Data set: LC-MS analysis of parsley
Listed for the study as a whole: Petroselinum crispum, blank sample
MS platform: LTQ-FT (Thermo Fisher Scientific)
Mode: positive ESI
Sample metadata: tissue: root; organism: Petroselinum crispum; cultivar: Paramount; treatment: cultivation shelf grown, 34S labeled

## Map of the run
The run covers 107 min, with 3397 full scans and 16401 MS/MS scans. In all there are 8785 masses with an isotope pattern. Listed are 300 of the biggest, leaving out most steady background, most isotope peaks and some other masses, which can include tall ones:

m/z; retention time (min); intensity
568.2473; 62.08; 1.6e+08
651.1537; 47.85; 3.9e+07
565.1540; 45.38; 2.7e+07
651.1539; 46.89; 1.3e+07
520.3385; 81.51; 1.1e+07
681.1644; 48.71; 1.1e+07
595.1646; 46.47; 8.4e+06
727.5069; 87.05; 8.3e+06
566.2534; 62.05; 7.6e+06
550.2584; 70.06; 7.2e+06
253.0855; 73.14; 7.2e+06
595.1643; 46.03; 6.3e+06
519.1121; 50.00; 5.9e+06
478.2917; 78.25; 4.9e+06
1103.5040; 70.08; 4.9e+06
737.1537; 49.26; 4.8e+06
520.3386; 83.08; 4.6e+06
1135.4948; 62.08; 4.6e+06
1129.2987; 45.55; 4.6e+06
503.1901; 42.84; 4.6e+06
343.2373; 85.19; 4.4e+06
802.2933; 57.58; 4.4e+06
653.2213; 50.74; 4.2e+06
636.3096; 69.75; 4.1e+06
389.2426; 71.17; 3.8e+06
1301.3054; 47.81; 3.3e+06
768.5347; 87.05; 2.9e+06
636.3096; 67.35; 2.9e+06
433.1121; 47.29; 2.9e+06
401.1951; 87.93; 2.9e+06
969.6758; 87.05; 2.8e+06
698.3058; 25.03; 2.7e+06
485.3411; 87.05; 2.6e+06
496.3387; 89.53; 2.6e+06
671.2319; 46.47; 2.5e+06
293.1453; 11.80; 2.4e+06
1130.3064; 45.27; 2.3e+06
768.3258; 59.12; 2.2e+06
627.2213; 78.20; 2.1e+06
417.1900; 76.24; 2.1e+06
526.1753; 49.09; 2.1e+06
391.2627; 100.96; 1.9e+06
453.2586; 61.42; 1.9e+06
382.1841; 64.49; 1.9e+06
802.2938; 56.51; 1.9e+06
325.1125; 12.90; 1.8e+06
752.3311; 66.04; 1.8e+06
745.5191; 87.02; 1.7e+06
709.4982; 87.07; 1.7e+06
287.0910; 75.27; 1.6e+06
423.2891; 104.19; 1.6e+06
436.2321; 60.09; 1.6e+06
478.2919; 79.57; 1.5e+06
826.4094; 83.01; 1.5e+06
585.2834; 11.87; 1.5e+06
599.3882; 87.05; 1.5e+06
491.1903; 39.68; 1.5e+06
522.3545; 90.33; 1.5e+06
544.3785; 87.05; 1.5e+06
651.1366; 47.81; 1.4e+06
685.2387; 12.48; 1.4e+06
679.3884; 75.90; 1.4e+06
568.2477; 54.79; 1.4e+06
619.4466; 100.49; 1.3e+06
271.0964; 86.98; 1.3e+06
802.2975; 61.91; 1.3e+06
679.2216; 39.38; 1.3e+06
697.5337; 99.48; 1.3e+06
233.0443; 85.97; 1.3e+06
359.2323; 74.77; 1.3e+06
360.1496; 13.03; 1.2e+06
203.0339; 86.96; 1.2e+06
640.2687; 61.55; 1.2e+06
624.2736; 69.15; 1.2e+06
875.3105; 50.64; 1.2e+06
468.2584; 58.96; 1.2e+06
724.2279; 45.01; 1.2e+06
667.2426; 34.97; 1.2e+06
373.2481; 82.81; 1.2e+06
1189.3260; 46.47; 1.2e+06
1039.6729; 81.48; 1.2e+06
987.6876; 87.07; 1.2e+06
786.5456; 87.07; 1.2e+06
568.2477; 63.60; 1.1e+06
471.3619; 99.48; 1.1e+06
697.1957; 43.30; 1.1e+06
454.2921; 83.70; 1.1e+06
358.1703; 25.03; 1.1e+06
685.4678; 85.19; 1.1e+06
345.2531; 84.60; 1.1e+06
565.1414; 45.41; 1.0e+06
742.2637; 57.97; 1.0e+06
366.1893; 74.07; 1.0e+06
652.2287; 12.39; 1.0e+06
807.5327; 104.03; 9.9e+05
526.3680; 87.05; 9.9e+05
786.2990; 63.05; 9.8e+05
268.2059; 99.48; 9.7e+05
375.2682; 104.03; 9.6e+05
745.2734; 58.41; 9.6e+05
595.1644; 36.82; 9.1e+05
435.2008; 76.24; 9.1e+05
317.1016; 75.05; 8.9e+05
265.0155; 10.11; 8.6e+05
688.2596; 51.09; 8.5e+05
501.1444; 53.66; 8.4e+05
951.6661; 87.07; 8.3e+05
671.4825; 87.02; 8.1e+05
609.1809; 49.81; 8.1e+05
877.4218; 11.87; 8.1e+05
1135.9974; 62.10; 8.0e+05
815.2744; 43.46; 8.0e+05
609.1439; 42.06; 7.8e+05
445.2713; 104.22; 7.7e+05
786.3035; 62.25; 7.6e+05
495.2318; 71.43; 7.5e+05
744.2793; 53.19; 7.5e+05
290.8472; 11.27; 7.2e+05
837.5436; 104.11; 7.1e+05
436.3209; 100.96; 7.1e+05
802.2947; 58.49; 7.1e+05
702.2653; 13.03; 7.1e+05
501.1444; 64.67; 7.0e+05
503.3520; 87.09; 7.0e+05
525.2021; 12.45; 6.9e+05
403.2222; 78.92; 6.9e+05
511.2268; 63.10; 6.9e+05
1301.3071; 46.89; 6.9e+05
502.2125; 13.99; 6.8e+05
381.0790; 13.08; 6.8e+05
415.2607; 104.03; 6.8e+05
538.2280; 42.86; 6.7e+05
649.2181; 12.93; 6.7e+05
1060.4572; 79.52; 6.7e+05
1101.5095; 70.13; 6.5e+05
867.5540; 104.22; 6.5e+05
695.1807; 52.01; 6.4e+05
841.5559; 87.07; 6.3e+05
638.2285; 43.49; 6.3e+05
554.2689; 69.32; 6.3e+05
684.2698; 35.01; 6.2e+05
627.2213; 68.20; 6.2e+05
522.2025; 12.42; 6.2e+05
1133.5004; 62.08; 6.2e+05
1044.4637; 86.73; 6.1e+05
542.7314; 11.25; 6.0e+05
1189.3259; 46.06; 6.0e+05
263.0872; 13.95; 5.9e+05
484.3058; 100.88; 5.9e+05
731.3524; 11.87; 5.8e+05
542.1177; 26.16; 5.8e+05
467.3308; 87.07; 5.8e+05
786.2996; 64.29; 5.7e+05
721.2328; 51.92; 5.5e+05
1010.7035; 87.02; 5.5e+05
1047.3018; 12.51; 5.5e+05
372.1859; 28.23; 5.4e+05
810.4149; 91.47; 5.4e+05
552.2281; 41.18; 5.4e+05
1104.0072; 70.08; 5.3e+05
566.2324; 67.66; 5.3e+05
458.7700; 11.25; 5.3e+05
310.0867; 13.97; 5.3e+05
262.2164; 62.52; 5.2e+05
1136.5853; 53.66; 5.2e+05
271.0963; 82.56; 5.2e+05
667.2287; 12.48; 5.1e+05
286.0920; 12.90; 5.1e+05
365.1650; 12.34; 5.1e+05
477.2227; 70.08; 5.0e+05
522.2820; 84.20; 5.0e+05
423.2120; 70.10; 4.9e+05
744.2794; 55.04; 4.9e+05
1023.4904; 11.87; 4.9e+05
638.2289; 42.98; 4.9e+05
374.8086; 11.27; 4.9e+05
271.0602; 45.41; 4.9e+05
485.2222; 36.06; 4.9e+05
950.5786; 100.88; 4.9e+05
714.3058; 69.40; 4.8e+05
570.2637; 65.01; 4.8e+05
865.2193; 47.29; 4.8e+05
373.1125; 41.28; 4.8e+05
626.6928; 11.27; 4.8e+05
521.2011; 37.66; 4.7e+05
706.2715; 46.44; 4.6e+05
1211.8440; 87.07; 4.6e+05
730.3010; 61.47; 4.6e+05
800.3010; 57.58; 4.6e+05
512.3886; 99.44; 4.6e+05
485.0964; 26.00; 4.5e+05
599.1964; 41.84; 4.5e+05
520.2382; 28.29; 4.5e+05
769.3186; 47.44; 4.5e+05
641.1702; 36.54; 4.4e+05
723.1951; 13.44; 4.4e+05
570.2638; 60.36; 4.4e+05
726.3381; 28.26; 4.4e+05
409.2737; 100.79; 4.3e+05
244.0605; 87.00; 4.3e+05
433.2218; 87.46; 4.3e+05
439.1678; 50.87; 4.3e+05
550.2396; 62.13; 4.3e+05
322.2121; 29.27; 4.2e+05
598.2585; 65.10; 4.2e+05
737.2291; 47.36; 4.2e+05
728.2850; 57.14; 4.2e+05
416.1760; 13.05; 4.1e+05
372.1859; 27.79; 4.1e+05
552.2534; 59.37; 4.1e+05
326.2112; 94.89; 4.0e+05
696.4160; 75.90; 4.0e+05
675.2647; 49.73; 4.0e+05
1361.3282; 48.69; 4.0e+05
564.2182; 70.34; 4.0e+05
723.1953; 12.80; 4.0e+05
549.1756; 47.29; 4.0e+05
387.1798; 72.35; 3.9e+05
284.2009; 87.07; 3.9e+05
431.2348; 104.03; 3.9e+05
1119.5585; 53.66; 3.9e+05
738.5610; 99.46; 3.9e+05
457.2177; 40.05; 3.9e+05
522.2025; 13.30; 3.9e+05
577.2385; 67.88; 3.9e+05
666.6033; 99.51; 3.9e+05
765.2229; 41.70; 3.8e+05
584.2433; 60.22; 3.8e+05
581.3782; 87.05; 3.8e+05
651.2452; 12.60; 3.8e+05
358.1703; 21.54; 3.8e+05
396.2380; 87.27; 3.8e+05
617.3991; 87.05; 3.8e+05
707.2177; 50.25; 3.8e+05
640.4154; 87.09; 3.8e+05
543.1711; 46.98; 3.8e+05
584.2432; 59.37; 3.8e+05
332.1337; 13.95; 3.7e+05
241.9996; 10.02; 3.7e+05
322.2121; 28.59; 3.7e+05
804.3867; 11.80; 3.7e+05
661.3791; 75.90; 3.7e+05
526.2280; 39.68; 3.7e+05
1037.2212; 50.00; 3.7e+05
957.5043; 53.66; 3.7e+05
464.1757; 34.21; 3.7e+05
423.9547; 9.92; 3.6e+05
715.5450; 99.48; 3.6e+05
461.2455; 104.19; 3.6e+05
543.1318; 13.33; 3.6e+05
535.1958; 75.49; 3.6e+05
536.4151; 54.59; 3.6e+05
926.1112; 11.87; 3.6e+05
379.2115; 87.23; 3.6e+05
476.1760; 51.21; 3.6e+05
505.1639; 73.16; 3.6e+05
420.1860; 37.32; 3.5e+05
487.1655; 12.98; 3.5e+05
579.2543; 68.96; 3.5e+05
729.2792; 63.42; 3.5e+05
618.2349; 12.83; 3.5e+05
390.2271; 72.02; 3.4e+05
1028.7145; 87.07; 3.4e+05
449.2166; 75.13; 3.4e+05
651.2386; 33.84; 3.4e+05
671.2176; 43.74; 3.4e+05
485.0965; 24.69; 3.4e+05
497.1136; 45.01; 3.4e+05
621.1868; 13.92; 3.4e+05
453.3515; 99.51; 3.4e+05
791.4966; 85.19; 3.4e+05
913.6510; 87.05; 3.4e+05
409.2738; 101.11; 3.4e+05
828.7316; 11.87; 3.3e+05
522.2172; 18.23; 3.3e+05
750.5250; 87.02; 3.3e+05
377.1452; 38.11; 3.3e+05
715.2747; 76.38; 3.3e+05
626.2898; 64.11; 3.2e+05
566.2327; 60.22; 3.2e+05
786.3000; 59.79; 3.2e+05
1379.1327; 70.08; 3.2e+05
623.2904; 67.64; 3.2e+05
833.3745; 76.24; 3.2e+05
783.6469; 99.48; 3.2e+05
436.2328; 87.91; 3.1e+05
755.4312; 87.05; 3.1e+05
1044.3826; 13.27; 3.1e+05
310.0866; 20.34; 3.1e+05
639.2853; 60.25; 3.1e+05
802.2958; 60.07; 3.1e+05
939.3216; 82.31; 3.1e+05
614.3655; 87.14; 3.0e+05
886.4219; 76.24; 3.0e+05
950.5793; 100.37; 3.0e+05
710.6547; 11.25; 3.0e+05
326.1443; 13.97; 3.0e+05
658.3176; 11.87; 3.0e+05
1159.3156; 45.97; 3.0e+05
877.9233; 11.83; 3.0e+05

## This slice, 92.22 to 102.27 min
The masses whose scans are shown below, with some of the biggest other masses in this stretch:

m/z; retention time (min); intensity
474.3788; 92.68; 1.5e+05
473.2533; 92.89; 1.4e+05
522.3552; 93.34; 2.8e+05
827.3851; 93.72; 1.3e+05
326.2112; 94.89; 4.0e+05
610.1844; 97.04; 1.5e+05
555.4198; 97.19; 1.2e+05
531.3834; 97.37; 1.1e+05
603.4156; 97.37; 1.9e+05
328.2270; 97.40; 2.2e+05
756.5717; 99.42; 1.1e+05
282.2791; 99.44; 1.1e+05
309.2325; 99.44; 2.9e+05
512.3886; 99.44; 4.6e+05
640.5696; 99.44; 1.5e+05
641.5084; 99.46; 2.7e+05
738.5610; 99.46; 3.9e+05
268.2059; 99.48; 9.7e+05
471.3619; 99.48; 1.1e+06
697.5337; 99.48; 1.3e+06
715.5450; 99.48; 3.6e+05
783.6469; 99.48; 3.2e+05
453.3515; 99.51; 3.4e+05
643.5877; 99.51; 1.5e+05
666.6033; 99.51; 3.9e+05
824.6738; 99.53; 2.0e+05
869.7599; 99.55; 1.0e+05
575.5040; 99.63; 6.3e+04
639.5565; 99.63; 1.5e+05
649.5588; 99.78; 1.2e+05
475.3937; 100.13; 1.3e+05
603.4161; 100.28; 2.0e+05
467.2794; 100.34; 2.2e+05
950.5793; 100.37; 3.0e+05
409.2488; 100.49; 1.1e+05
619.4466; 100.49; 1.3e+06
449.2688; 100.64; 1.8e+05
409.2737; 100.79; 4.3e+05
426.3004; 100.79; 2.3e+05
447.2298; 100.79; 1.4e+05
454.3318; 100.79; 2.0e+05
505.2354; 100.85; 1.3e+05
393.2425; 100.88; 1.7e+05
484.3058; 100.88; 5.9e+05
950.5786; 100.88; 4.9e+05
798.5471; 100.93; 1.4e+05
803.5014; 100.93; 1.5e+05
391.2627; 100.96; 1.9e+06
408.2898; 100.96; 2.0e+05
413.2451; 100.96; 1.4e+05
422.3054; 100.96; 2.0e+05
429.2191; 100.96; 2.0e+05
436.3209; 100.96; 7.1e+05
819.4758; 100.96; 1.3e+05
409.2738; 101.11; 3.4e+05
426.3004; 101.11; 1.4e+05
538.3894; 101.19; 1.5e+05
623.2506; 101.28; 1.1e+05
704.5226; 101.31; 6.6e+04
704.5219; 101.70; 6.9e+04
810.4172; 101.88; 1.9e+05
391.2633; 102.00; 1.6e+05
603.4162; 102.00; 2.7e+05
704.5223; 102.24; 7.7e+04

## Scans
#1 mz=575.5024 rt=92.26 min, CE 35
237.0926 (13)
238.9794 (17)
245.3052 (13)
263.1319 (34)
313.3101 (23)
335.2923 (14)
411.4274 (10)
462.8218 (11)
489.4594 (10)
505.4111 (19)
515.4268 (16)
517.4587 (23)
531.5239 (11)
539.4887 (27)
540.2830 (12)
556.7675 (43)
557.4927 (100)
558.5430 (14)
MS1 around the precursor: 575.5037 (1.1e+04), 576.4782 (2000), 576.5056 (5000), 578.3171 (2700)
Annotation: Best ion formula, uncertain: C37H67O4+. Some main peaks are unassigned, so the spectrum may be mixed.

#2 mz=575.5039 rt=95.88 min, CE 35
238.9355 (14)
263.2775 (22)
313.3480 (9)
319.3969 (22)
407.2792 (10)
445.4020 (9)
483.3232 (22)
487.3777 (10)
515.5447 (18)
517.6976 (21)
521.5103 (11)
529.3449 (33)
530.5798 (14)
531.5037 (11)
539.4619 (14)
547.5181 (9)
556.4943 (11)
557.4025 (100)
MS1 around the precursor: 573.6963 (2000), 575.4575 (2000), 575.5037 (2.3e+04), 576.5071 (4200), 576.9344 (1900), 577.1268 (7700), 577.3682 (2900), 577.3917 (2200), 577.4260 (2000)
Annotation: Best ion formula, uncertain: C37H67O4+. This scan alone may not settle the call. Some main peaks are unassigned, so the spectrum may be mixed.

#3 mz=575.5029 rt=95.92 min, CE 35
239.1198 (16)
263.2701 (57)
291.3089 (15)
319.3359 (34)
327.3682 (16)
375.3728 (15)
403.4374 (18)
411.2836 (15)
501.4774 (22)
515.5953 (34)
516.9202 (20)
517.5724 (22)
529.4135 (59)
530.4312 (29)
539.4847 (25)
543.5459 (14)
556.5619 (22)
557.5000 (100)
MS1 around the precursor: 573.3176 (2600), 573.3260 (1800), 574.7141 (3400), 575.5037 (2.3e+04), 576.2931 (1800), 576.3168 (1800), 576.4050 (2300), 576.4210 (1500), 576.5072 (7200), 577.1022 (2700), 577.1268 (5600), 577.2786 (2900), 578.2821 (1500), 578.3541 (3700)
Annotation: Best ion formula, uncertain: C37H67O4+. Some main peaks are unassigned, so the spectrum may be mixed.

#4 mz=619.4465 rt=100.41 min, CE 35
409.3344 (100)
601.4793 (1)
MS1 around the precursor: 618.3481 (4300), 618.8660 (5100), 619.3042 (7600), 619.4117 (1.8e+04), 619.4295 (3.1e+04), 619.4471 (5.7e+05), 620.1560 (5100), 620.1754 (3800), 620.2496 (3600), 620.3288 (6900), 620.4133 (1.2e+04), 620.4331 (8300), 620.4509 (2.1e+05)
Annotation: Best ion formula, uncertain: C39H59N2O4+. This scan alone may not settle the call.
Peak assignments:
- 409.3344 C28H43NO+•

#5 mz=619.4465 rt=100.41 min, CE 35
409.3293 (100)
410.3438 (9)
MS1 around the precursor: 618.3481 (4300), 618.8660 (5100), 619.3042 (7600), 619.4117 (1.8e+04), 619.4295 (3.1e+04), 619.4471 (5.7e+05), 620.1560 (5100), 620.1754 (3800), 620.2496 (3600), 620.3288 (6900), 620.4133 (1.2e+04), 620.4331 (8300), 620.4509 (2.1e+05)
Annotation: Best ion formula, uncertain: C39H59N2O4+. This scan alone may not settle the call.

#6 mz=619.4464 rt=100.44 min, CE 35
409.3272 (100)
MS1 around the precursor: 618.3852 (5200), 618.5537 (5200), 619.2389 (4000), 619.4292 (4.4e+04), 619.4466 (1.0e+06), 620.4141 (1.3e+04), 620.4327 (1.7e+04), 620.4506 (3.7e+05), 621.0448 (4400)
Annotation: Best ion formula, uncertain: C39H59N2O4+. This scan alone may not settle the call.

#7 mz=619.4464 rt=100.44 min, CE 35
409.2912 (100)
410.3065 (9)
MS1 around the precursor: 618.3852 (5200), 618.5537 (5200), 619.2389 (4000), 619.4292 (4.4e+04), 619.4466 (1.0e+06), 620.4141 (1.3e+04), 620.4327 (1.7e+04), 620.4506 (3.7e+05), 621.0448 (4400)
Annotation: Best ion formula, uncertain: C39H59N2O4+. This scan alone may not settle the call. Some main peaks are unassigned, so the spectrum may be mixed.

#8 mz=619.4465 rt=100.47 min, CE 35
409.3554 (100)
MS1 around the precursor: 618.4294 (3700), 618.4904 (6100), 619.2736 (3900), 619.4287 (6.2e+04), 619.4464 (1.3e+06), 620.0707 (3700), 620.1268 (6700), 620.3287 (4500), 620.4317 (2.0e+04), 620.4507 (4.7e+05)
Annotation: Best ion formula, uncertain: C39H59N2O4+. This scan alone may not settle the call.

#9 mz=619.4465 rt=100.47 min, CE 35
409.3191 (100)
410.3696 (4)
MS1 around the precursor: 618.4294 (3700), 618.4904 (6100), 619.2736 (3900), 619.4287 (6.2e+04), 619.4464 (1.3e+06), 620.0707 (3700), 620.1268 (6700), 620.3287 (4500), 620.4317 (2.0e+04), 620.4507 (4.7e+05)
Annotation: Best ion formula, uncertain: C39H59N2O4+. This scan alone may not settle the call.
Peak assignments:
- 409.3191 C24H43NO4+•

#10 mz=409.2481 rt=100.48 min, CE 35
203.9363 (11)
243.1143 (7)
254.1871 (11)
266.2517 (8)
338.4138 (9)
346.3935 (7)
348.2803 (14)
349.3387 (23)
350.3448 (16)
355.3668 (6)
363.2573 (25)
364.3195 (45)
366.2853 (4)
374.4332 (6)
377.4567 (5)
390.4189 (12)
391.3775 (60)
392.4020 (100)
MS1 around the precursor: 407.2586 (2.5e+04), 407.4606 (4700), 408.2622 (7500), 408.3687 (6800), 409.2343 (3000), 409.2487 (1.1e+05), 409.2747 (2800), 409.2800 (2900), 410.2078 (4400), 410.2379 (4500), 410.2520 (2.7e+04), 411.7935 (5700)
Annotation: Best ion formula, uncertain: C25H33N2O3+. Some main peaks are unassigned, so the spectrum may be mixed.

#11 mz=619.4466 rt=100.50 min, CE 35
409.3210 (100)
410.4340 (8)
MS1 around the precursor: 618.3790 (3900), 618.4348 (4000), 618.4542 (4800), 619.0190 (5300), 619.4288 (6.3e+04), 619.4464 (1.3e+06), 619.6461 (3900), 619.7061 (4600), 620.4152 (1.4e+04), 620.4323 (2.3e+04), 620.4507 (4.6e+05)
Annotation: Best ion formula, uncertain: C39H59N2O4+. This scan alone may not settle the call.
Peak assignments:
- 409.3210 C27H41N2O+

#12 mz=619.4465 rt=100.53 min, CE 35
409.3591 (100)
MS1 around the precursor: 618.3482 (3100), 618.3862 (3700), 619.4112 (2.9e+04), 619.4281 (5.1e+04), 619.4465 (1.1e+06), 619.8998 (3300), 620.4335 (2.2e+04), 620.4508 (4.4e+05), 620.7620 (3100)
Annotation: Best ion formula, uncertain: C39H59N2O4+. This scan alone may not settle the call.
Peak assignments:
- 409.3591 C28H45N2+

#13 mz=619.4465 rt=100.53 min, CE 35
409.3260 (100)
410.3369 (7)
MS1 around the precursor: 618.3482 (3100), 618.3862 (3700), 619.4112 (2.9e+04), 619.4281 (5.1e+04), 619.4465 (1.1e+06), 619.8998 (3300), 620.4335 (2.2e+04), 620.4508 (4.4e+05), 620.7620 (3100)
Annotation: Best ion formula, uncertain: C39H59N2O4+. This scan alone may not settle the call. Some main peaks are unassigned, so the spectrum may be mixed.

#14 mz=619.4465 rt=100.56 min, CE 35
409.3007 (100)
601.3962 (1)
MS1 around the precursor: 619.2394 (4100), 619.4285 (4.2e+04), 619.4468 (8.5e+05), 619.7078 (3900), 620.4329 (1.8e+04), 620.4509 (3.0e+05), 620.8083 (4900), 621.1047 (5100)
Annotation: Best ion formula, uncertain: C39H59N2O4+. This scan alone may not settle the call.

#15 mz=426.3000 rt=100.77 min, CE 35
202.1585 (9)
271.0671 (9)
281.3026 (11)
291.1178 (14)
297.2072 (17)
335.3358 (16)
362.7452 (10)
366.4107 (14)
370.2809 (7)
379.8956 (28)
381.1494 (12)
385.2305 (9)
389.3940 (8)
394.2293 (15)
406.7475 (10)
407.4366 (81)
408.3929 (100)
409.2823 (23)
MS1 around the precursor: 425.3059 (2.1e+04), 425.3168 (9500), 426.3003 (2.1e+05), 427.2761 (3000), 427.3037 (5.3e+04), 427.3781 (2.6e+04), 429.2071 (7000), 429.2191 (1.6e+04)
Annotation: Best ion formula, uncertain: C27H40NO3+. Some main peaks are unassigned, so the spectrum may be mixed.

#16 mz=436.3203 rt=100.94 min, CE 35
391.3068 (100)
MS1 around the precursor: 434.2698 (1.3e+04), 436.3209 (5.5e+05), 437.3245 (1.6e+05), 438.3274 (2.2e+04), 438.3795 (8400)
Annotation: Best ion formula, uncertain: C29H42NO2+. This ion alone may not settle the call. Some main peaks are unassigned, so the spectrum may be mixed.

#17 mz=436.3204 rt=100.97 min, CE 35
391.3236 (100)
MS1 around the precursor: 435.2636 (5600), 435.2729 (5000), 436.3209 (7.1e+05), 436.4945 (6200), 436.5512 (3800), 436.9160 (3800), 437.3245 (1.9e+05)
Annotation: Best ion formula, uncertain: C29H42NO2+. This ion alone may not settle the call.
Peak assignments:
- 391.3236 C28H41N+•

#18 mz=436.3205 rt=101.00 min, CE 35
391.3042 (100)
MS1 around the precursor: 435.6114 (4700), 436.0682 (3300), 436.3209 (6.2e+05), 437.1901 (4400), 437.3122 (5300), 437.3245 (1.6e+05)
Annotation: Best ion formula, uncertain: C29H42NO2+. This ion alone may not settle the call. Some main peaks are unassigned, so the spectrum may be mixed.

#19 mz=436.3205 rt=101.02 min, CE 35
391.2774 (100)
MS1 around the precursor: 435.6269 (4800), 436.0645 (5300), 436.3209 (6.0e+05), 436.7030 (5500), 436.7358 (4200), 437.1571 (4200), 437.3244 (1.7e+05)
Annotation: Best ion formula, uncertain: C29H42NO2+. This ion alone may not settle the call. Some main peaks are unassigned, so the spectrum may be mixed.

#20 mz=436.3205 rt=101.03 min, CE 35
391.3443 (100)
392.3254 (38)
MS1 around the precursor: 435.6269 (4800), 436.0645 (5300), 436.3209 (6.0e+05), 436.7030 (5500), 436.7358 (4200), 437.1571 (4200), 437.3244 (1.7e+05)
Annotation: Best ion formula, uncertain: C29H42NO2+. This ion alone may not settle the call. Some main peaks are unassigned, so the spectrum may be mixed.

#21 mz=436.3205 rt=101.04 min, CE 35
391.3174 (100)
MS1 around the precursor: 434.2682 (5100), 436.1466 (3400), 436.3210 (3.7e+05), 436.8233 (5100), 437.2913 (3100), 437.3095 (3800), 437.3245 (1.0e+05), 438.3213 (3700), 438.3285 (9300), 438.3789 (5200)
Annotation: Best ion formula, uncertain: C29H42NO2+. This ion alone may not settle the call. Some main peaks are unassigned, so the spectrum may be mixed.

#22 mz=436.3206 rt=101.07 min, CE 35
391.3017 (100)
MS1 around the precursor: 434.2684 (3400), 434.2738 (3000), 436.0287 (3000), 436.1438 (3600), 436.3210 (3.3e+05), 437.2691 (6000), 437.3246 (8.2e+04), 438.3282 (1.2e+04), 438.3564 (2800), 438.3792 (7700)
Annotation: Best ion formula, uncertain: C29H42NO2+. This ion alone may not settle the call.

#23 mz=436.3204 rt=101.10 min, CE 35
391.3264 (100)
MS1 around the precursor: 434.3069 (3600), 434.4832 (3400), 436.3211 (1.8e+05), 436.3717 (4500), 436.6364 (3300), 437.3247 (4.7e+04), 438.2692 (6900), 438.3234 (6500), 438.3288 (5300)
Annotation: Best ion formula, uncertain: C29H42NO2+. This ion alone may not settle the call.

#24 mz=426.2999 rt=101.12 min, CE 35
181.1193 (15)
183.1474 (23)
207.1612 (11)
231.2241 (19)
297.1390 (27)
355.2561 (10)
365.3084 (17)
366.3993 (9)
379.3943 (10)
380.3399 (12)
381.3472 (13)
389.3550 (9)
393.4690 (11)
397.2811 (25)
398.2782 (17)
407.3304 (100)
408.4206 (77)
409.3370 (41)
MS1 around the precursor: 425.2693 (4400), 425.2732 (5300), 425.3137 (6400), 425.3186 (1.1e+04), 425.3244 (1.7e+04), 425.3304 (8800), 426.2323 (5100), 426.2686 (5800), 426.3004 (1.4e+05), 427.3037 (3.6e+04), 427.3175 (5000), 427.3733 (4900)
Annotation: Best ion formula, uncertain: C27H40NO3+. Some main peaks are unassigned, so the spectrum may be mixed.

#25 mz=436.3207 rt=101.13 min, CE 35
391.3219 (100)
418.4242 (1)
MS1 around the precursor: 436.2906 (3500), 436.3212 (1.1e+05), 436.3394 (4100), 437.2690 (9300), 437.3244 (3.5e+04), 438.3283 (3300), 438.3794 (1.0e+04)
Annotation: Best ion formula, uncertain: C29H42NO2+. This ion alone may not settle the call.
Peak assignments:
- 391.3219 C28H41N+•

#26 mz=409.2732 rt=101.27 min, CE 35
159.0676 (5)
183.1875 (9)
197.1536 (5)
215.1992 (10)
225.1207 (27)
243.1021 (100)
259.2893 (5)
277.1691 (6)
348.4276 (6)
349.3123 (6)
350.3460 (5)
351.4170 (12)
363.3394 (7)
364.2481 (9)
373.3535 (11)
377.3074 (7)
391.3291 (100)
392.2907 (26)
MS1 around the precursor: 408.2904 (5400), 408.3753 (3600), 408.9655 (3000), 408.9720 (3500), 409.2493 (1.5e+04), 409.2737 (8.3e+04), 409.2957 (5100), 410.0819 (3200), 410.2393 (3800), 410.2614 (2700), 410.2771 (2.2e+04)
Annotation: Best ion formula, uncertain: C27H37O3+. This scan alone may not settle the call. Some main peaks are unassigned, so the spectrum may be mixed.

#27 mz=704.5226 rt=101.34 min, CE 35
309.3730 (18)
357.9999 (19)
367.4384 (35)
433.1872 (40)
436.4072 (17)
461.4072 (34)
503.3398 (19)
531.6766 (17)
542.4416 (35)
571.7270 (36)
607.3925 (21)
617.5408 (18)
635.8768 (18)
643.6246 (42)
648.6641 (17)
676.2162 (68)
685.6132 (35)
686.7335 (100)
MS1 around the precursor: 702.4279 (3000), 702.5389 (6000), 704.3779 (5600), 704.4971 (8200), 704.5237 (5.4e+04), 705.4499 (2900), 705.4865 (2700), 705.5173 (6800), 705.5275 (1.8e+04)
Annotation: Best ion formula, uncertain: C38H75NO8P+. Some main peaks are unassigned, so the spectrum may be mixed.

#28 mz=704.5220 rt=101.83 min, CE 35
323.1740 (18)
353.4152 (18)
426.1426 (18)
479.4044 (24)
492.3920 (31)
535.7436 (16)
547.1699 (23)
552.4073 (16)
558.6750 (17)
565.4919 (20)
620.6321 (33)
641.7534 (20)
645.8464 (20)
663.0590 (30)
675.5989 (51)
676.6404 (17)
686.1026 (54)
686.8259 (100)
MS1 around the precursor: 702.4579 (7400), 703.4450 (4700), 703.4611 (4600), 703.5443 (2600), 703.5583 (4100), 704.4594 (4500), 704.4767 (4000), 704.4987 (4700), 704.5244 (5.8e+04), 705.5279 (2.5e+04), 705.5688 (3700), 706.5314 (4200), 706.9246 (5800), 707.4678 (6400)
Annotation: Best ion formula, uncertain: C38H75NO8P+. Some main peaks are unassigned, so the spectrum may be mixed.

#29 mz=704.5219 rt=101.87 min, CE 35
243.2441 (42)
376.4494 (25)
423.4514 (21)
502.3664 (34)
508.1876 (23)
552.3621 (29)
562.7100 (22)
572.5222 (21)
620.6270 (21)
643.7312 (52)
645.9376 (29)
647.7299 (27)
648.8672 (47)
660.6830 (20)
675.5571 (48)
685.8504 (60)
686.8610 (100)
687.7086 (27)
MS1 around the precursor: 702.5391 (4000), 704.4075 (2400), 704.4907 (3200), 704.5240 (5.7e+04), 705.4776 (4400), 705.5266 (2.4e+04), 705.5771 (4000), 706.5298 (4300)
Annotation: Best ion formula, uncertain: C38H75NO8P+. Some main peaks are unassigned, so the spectrum may be mixed.

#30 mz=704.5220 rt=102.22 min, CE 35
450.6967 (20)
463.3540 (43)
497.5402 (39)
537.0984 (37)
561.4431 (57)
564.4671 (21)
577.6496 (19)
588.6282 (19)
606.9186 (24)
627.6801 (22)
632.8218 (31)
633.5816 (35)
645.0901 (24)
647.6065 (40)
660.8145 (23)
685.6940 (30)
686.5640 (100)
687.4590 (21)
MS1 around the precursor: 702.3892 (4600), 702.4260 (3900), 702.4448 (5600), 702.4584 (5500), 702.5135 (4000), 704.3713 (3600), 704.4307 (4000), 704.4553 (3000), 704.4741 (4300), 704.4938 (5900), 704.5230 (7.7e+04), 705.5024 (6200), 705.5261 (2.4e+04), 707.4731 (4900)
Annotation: Best ion formula, uncertain: C38H75NO8P+. Some main peaks are unassigned, so the spectrum may be mixed.

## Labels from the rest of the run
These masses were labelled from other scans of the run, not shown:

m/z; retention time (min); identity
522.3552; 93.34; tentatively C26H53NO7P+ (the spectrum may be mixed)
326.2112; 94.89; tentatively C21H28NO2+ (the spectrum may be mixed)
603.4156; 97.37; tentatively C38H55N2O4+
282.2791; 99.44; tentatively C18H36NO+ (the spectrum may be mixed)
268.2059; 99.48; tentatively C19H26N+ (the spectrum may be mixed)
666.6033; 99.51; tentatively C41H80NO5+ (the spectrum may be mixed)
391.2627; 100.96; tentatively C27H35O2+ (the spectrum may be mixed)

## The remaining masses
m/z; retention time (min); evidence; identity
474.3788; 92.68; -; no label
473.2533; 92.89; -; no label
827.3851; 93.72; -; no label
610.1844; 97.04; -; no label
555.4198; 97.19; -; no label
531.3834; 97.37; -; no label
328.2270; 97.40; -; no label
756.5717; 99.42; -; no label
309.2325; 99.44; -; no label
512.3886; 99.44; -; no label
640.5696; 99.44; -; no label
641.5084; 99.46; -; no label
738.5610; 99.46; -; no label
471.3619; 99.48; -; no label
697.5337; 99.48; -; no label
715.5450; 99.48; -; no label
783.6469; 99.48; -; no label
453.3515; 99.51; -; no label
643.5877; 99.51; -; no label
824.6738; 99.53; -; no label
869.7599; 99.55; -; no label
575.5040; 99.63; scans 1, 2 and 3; tentatively C37H67O4+ (the spectrum may be mixed)
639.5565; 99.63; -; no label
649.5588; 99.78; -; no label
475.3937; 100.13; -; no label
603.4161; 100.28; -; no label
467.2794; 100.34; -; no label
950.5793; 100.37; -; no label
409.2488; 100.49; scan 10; tentatively C25H33N2O3+ (the spectrum may be mixed)
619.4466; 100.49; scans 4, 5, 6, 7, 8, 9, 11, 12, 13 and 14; tentatively C39H59N2O4+
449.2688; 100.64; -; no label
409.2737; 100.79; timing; probably [M+H]+ of the molecule that gives 426.3004 (tentatively C27H36O3)
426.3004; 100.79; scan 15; tentatively C27H40NO3+ (the spectrum may be mixed), which with 409.2737 and 447.2298 fits [M+NH4]+ of C27H36O3
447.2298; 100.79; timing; probably [M+K]+ of the molecule that gives 426.3004 (tentatively C27H36O3)
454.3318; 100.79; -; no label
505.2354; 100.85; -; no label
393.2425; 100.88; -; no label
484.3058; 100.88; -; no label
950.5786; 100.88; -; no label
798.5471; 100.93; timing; probably [2M+NH4]+ of the molecule that gives 391.2627 (tentatively C27H34O2)
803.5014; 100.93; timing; probably [2M+Na]+ of the molecule that gives 391.2627 (tentatively C27H34O2)
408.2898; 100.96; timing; probably [M+NH4]+ of the molecule that gives 391.2627 (tentatively C27H34O2)
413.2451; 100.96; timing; probably [M+Na]+ of the molecule that gives 391.2627 (tentatively C27H34O2)
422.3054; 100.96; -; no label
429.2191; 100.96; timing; probably [M+K]+ of the molecule that gives 391.2627 (tentatively C27H34O2)
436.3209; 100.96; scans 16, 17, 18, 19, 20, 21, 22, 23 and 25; tentatively C29H42NO2+ (the spectrum may be mixed)
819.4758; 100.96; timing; probably [2M+K]+ of the molecule that gives 391.2627 (tentatively C27H34O2)
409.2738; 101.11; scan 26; tentatively C27H37O3+ (the spectrum may be mixed)
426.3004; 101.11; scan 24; tentatively C27H40NO3+ (the spectrum may be mixed)
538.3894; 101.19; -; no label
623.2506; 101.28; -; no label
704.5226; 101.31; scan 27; tentatively C38H75NO8P+ (the spectrum may be mixed)
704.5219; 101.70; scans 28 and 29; tentatively C38H75NO8P+ (the spectrum may be mixed)
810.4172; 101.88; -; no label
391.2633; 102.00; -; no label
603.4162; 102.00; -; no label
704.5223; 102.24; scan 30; tentatively C38H75NO8P+ (the spectrum may be mixed)

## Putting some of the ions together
- At 100.79 min, 3 masses probably come from one molecule, C27H36O3: 426.3004 [M+NH4]+, 409.2737 [M+H]+ and 447.2298 [M+K]+.
- At 100.96 min, 7 masses probably come from one molecule, C27H34O2: 391.2627 [M+H]+, 413.2451 [M+Na]+, 408.2898 [M+NH4]+, 429.2191 [M+K]+, 803.5014 [2M+Na]+, 798.5471 [2M+NH4]+ and 819.4758 [2M+K]+.